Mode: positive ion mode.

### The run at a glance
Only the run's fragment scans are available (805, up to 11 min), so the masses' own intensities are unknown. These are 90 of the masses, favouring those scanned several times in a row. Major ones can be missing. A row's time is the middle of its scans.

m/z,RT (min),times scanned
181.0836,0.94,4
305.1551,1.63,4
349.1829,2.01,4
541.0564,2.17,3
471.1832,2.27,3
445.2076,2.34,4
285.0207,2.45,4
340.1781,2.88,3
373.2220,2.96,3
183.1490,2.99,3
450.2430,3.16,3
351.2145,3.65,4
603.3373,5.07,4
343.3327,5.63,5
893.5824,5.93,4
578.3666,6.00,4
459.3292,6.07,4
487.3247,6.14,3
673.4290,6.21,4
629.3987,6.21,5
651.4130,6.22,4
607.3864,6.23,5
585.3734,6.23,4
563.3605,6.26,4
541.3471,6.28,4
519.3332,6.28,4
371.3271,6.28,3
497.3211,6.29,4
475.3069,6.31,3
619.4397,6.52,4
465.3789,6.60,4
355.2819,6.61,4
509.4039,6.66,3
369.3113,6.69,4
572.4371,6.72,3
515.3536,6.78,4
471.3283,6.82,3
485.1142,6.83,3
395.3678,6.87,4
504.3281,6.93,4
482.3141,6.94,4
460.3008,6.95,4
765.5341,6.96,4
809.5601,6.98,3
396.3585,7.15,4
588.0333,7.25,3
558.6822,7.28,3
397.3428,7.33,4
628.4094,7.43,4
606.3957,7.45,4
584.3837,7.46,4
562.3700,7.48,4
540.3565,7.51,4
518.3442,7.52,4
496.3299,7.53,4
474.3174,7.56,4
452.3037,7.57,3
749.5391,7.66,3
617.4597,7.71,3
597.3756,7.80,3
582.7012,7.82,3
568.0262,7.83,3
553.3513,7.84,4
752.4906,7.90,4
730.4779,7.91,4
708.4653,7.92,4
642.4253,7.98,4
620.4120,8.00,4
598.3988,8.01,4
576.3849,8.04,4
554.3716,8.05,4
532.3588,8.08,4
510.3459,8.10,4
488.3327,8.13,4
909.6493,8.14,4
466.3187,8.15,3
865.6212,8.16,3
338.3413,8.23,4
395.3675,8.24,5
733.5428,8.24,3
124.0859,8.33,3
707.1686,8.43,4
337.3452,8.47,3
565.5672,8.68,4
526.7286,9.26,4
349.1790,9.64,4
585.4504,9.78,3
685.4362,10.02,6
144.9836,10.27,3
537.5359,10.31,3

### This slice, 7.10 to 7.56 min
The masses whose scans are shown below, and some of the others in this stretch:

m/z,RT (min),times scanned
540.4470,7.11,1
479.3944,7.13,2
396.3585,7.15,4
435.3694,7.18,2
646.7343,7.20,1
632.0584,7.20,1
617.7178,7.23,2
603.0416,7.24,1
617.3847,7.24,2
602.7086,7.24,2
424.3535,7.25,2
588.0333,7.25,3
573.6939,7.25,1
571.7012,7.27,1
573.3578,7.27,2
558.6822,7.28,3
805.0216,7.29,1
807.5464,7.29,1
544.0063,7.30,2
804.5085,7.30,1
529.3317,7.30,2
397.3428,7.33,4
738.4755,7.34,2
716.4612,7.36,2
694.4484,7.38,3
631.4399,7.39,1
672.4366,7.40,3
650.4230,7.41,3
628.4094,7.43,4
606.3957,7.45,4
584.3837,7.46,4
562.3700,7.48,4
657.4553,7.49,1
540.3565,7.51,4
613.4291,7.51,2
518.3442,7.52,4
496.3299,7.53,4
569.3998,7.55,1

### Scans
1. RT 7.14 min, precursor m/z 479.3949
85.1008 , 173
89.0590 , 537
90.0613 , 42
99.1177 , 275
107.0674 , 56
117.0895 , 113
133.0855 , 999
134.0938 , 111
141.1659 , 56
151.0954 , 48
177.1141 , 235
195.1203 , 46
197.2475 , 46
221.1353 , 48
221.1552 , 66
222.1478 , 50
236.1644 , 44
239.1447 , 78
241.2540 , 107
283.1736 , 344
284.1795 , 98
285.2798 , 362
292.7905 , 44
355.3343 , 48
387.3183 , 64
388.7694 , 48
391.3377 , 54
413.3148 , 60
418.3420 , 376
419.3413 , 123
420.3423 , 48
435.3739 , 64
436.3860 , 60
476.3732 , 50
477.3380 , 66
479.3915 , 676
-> Likely formula C26H54O7 ([M+H]+, ion C26H55O7+). A better scan would help confirm this.
Ranked candidates for C26H54O7 [M+H]+: 18% 3,6,9,12,15,18-Hexaoxadotriacontan-1-ol, CCCCCCCCCCCCCCOCCOCCOCCOCCOCCOCCO; 3% CCCCCCCCCCOCCOCCOCCOCCOCCOCCCCCCO; 79% none of these
Peak formulas, by exact mass: 479.3915 C26H55O7+ (precursor); 283.1736 C12H27O7+; 151.0954 C6H15O4+; 85.1008 C6H13+

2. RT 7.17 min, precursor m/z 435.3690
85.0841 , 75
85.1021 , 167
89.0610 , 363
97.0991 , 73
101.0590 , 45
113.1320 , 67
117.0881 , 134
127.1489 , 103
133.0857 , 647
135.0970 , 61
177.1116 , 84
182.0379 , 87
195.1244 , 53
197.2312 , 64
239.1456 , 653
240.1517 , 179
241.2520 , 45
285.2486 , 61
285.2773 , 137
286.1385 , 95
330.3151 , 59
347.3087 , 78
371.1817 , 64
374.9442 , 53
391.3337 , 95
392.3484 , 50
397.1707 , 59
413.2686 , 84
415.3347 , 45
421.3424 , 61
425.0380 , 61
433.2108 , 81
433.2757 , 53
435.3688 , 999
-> Composition C24H51O6+; not identified further. A better scan would help confirm this.

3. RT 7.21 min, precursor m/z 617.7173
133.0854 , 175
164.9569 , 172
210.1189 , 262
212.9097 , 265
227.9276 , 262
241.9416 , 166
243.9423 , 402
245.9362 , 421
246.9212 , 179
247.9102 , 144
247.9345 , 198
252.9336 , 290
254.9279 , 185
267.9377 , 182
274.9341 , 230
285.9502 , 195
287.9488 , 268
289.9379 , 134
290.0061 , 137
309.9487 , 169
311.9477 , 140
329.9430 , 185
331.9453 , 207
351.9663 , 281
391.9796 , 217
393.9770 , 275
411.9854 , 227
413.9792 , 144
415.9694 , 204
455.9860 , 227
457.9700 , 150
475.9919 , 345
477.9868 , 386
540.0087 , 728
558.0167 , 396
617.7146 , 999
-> Likely inorganic or metal-containing ion.

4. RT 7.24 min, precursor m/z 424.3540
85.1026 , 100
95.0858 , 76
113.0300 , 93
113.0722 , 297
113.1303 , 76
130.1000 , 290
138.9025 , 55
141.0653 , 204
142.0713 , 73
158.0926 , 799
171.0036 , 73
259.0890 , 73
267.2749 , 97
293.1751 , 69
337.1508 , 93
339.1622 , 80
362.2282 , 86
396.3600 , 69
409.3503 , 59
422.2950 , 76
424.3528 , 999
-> Best ion formula, uncertain: C24H46N3O3+. A better scan would help confirm this.

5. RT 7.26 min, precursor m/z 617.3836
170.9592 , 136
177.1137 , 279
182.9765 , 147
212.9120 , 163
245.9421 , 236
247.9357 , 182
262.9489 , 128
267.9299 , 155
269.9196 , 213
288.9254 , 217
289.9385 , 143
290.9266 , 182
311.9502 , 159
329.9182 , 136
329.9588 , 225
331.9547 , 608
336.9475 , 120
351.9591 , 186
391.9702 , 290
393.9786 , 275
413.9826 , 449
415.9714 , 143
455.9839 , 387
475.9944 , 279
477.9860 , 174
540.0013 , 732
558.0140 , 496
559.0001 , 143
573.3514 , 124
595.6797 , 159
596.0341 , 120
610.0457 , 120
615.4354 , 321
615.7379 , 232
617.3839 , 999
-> Best ion formula, uncertain: C30H58NaO11+. This spectrum alone may not be enough to confirm it. Some main peaks are unassigned, so the spectrum may be mixed.

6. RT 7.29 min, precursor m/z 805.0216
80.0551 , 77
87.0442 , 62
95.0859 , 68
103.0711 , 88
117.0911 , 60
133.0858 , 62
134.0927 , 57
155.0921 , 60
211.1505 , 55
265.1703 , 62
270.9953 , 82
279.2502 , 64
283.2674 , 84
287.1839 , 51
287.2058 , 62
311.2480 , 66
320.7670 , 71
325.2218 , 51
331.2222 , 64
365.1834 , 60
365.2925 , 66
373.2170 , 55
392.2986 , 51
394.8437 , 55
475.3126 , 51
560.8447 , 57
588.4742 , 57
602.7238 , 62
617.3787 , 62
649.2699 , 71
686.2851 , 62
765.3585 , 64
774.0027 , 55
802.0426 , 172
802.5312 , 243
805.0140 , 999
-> By mass alone: 155.0921 C6H11N4O+, 133.0858 C6H13O3+, 117.0911 C6H13O2+, 95.0859 C7H11+, 87.0442 C4H7O2+. Commonly read as 133.0858 (polyethylene glycol unit), though other structures fit. No formula scored well. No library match.

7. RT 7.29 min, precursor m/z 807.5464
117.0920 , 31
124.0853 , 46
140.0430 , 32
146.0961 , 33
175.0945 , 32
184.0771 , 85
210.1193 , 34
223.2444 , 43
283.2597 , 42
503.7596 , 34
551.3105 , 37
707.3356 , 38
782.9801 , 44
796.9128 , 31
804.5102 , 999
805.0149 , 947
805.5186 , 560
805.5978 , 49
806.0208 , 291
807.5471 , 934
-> Best ion formula, uncertain: C40H80NaO14+. This ion alone may not settle the call. Some main peaks are unassigned, so the spectrum may be mixed.

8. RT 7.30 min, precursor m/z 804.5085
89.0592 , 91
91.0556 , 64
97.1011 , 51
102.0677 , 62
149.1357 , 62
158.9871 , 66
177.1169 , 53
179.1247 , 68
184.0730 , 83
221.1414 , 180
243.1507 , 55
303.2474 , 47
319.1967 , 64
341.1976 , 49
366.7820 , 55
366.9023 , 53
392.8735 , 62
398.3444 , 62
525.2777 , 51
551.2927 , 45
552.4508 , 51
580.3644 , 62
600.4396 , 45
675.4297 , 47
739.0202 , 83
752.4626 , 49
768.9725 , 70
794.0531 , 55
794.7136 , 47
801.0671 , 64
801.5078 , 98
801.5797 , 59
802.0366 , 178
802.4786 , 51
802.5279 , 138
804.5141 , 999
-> By mass alone: 97.1011 C7H13+, 89.0592 C4H9O2+. Commonly read as 89.0592 (polyethylene glycol unit), though other structures fit. No formula scored well. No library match.

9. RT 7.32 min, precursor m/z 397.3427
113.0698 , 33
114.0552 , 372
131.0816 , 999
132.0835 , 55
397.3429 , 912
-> Likely formula C23H44N2O3 ([M+H]+, ion C23H45N2O3+).
Ranked candidates for C23H44N2O3 [M+H]+: 16% CCCCCCCCCCCCCCCCCC(=O)NCCN1CCOC1=O (in silico); 84% none of these
Peak formulas, by exact mass: 397.3429 C23H45N2O3+ (precursor); 131.0816 C5H11N2O2+; 114.0552 C5H8NO2+

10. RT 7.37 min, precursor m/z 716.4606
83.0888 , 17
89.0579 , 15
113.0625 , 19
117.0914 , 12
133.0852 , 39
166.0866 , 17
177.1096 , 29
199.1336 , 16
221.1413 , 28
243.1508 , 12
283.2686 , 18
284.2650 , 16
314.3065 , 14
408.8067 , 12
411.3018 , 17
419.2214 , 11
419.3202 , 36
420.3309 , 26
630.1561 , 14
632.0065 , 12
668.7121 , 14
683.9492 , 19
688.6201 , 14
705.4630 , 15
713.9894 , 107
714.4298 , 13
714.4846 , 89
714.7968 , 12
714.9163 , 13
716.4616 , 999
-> Best ion formula, uncertain: C34H70NO12S+.

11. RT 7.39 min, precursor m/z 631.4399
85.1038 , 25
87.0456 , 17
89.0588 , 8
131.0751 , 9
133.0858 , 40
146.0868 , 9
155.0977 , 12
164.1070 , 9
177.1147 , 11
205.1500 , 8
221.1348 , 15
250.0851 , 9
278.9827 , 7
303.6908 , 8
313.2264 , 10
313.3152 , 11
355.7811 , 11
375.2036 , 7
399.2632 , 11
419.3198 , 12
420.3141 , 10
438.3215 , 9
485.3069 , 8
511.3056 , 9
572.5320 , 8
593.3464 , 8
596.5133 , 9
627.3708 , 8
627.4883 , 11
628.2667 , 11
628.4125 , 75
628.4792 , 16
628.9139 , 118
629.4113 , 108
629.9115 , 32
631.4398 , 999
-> Best ion formula, uncertain: C32H64NaO10+. A better scan would help confirm this.

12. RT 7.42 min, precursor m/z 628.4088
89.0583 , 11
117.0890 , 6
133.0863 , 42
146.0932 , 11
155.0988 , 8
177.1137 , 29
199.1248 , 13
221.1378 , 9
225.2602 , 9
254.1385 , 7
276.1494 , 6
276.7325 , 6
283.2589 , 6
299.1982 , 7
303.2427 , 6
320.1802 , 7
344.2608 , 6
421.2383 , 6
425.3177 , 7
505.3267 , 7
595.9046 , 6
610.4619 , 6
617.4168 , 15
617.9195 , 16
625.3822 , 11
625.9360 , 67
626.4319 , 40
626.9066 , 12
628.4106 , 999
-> Best ion formula, uncertain: C30H62NO10S+. A better scan would help confirm this.

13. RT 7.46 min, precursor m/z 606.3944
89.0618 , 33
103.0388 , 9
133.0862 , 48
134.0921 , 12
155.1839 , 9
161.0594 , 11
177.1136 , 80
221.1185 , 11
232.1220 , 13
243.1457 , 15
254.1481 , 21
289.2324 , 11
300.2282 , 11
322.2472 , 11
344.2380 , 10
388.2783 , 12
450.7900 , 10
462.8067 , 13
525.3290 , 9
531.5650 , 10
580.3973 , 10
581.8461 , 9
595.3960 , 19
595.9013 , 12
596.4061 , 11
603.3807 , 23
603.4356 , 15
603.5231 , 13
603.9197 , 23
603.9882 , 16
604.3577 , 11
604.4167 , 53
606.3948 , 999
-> By mass alone: 133.0862 C6H13O3+, 103.0388 C4H7O3+. Commonly read as 133.0862 (polyethylene glycol unit), though other structures fit. No formula scored well. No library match.

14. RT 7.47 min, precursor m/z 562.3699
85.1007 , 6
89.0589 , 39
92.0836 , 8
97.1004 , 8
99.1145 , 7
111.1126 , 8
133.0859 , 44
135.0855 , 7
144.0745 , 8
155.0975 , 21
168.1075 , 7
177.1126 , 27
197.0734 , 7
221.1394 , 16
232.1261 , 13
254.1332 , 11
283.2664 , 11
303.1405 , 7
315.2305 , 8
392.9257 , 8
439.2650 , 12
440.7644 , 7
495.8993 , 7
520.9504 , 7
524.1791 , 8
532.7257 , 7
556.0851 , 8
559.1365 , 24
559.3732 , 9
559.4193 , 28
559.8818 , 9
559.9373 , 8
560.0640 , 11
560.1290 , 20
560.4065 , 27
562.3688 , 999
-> By mass alone: 133.0859 C6H13O3+, 97.1004 C7H13+, 89.0589 C4H9O2+, 85.1007 C6H13+. Commonly read as 133.0859 (polyethylene glycol unit), 89.0589 (polyethylene glycol unit), though other structures fit. No formula scored well. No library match.

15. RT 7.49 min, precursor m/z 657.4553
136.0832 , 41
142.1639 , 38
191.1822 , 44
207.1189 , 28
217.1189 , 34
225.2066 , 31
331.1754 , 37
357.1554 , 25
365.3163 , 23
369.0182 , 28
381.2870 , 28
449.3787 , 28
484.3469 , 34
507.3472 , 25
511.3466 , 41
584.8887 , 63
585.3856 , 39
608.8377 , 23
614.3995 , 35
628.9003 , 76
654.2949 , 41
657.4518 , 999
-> Best ion formula, uncertain: C34H66NaO10+. A better scan would help confirm this.

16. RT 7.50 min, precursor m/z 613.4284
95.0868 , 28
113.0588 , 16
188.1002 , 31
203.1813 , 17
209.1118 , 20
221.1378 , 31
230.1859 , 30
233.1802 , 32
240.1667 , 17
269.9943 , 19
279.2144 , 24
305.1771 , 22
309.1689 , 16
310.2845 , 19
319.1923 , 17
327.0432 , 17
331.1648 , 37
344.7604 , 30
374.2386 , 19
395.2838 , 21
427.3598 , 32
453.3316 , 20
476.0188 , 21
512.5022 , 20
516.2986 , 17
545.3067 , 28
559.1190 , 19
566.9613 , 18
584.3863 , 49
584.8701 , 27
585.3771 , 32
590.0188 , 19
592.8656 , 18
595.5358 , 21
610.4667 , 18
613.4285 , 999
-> Composition C32H62NaO9+; not identified further. A better scan would help confirm this.

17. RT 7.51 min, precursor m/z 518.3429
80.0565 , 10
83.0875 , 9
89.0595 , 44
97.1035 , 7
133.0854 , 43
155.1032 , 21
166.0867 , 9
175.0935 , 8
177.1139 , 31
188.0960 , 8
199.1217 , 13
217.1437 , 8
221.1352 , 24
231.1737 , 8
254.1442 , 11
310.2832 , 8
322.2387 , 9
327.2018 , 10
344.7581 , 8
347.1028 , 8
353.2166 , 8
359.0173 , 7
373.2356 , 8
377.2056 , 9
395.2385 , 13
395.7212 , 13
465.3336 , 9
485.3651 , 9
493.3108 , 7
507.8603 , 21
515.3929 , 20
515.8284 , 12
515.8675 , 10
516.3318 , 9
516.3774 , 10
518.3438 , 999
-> By mass alone: 166.0867 C9H12NO2+, 89.0595 C4H9O2+. Commonly read as 89.0595 (polyethylene glycol unit), though other structures fit. No formula scored well. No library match.

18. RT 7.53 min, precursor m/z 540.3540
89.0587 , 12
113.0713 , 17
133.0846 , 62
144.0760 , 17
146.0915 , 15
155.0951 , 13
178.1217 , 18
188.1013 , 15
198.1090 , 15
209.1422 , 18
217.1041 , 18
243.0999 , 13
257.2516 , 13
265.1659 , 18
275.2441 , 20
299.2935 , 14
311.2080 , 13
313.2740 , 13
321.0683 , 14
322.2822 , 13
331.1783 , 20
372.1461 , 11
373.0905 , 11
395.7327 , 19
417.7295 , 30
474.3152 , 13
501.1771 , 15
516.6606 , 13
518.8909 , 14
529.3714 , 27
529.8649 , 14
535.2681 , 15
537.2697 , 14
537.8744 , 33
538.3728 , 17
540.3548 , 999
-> By mass alone: 146.0915 C5H12N3O2+, 144.0760 C5H10N3O2+, 113.0713 C5H9N2O+. No formula scored well. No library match.

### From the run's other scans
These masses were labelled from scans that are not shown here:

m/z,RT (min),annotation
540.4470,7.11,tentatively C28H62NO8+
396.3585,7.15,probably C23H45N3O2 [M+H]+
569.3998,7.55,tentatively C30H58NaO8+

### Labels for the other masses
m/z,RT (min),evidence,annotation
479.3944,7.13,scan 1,"probably C26H54O7 [M+H]+, in a PEG-type series, so probably a contaminant"
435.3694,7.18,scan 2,"probably C24H51O6+, in a PEG-type series, so probably a contaminant"
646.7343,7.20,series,"likely a PEG-type polymer or detergent, one of a series 44.026 Da apart in neutral mass"
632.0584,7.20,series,"likely a PEG-type polymer or detergent, one of a series 44.026 Da apart in neutral mass"
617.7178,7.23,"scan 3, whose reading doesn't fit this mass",unassigned
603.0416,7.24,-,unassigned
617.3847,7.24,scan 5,"tentatively C30H58NaO11+ (the spectrum may be mixed), in a PEG-type series, so probably a contaminant"
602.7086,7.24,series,"likely a PEG-type polymer or detergent, one of a series 44.026 Da apart in neutral mass"
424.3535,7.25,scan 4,tentatively C24H46N3O3+
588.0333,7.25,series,"likely a PEG-type polymer or detergent, one of a series 44.026 Da apart in neutral mass"
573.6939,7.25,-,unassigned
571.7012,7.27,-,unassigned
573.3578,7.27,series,"likely a PEG-type polymer or detergent, one of a series 44.026 Da apart in neutral mass"
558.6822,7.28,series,"likely a PEG-type polymer or detergent, one of a series 44.026 Da apart in neutral mass"
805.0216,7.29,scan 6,unassigned
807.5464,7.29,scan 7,tentatively C40H80NaO14+ (the spectrum may be mixed)
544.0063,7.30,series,"likely a PEG-type polymer or detergent, one of a series 44.026 Da apart in neutral mass"
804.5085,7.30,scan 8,unassigned
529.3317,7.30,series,"likely a PEG-type polymer or detergent, one of a series 44.026 Da apart in neutral mass"
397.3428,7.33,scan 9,probably C23H44N2O3 [M+H]+
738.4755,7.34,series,"likely a PEG-type polymer or detergent, one of a series 44.026 Da apart in neutral mass"
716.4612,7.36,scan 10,"tentatively C34H70NO12S+, in a PEG-type series, so probably a contaminant"
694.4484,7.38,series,"likely a PEG-type polymer or detergent, one of a series 44.026 Da apart in neutral mass"
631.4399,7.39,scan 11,tentatively C32H64NaO10+
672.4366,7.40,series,"likely a PEG-type polymer or detergent, one of a series 44.026 Da apart in neutral mass"
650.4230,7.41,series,"likely a PEG-type polymer or detergent, one of a series 44.026 Da apart in neutral mass"
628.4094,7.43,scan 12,"tentatively C30H62NO10S+, in a PEG-type series, so probably a contaminant"
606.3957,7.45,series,"likely a PEG-type polymer or detergent, one of a series 44.026 Da apart in neutral mass"
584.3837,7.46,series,"likely a PEG-type polymer or detergent, one of a series 44.026 Da apart in neutral mass"
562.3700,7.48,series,"likely a PEG-type polymer or detergent, one of a series 44.026 Da apart in neutral mass"
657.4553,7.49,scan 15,tentatively C34H66NaO10+
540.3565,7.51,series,"likely a PEG-type polymer or detergent, one of a series 44.026 Da apart in neutral mass"
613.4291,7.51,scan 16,probably C32H62NaO9+
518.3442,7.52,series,"likely a PEG-type polymer or detergent, one of a series 44.026 Da apart in neutral mass"
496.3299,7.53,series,"likely a PEG-type polymer or detergent, one of a series 44.026 Da apart in neutral mass"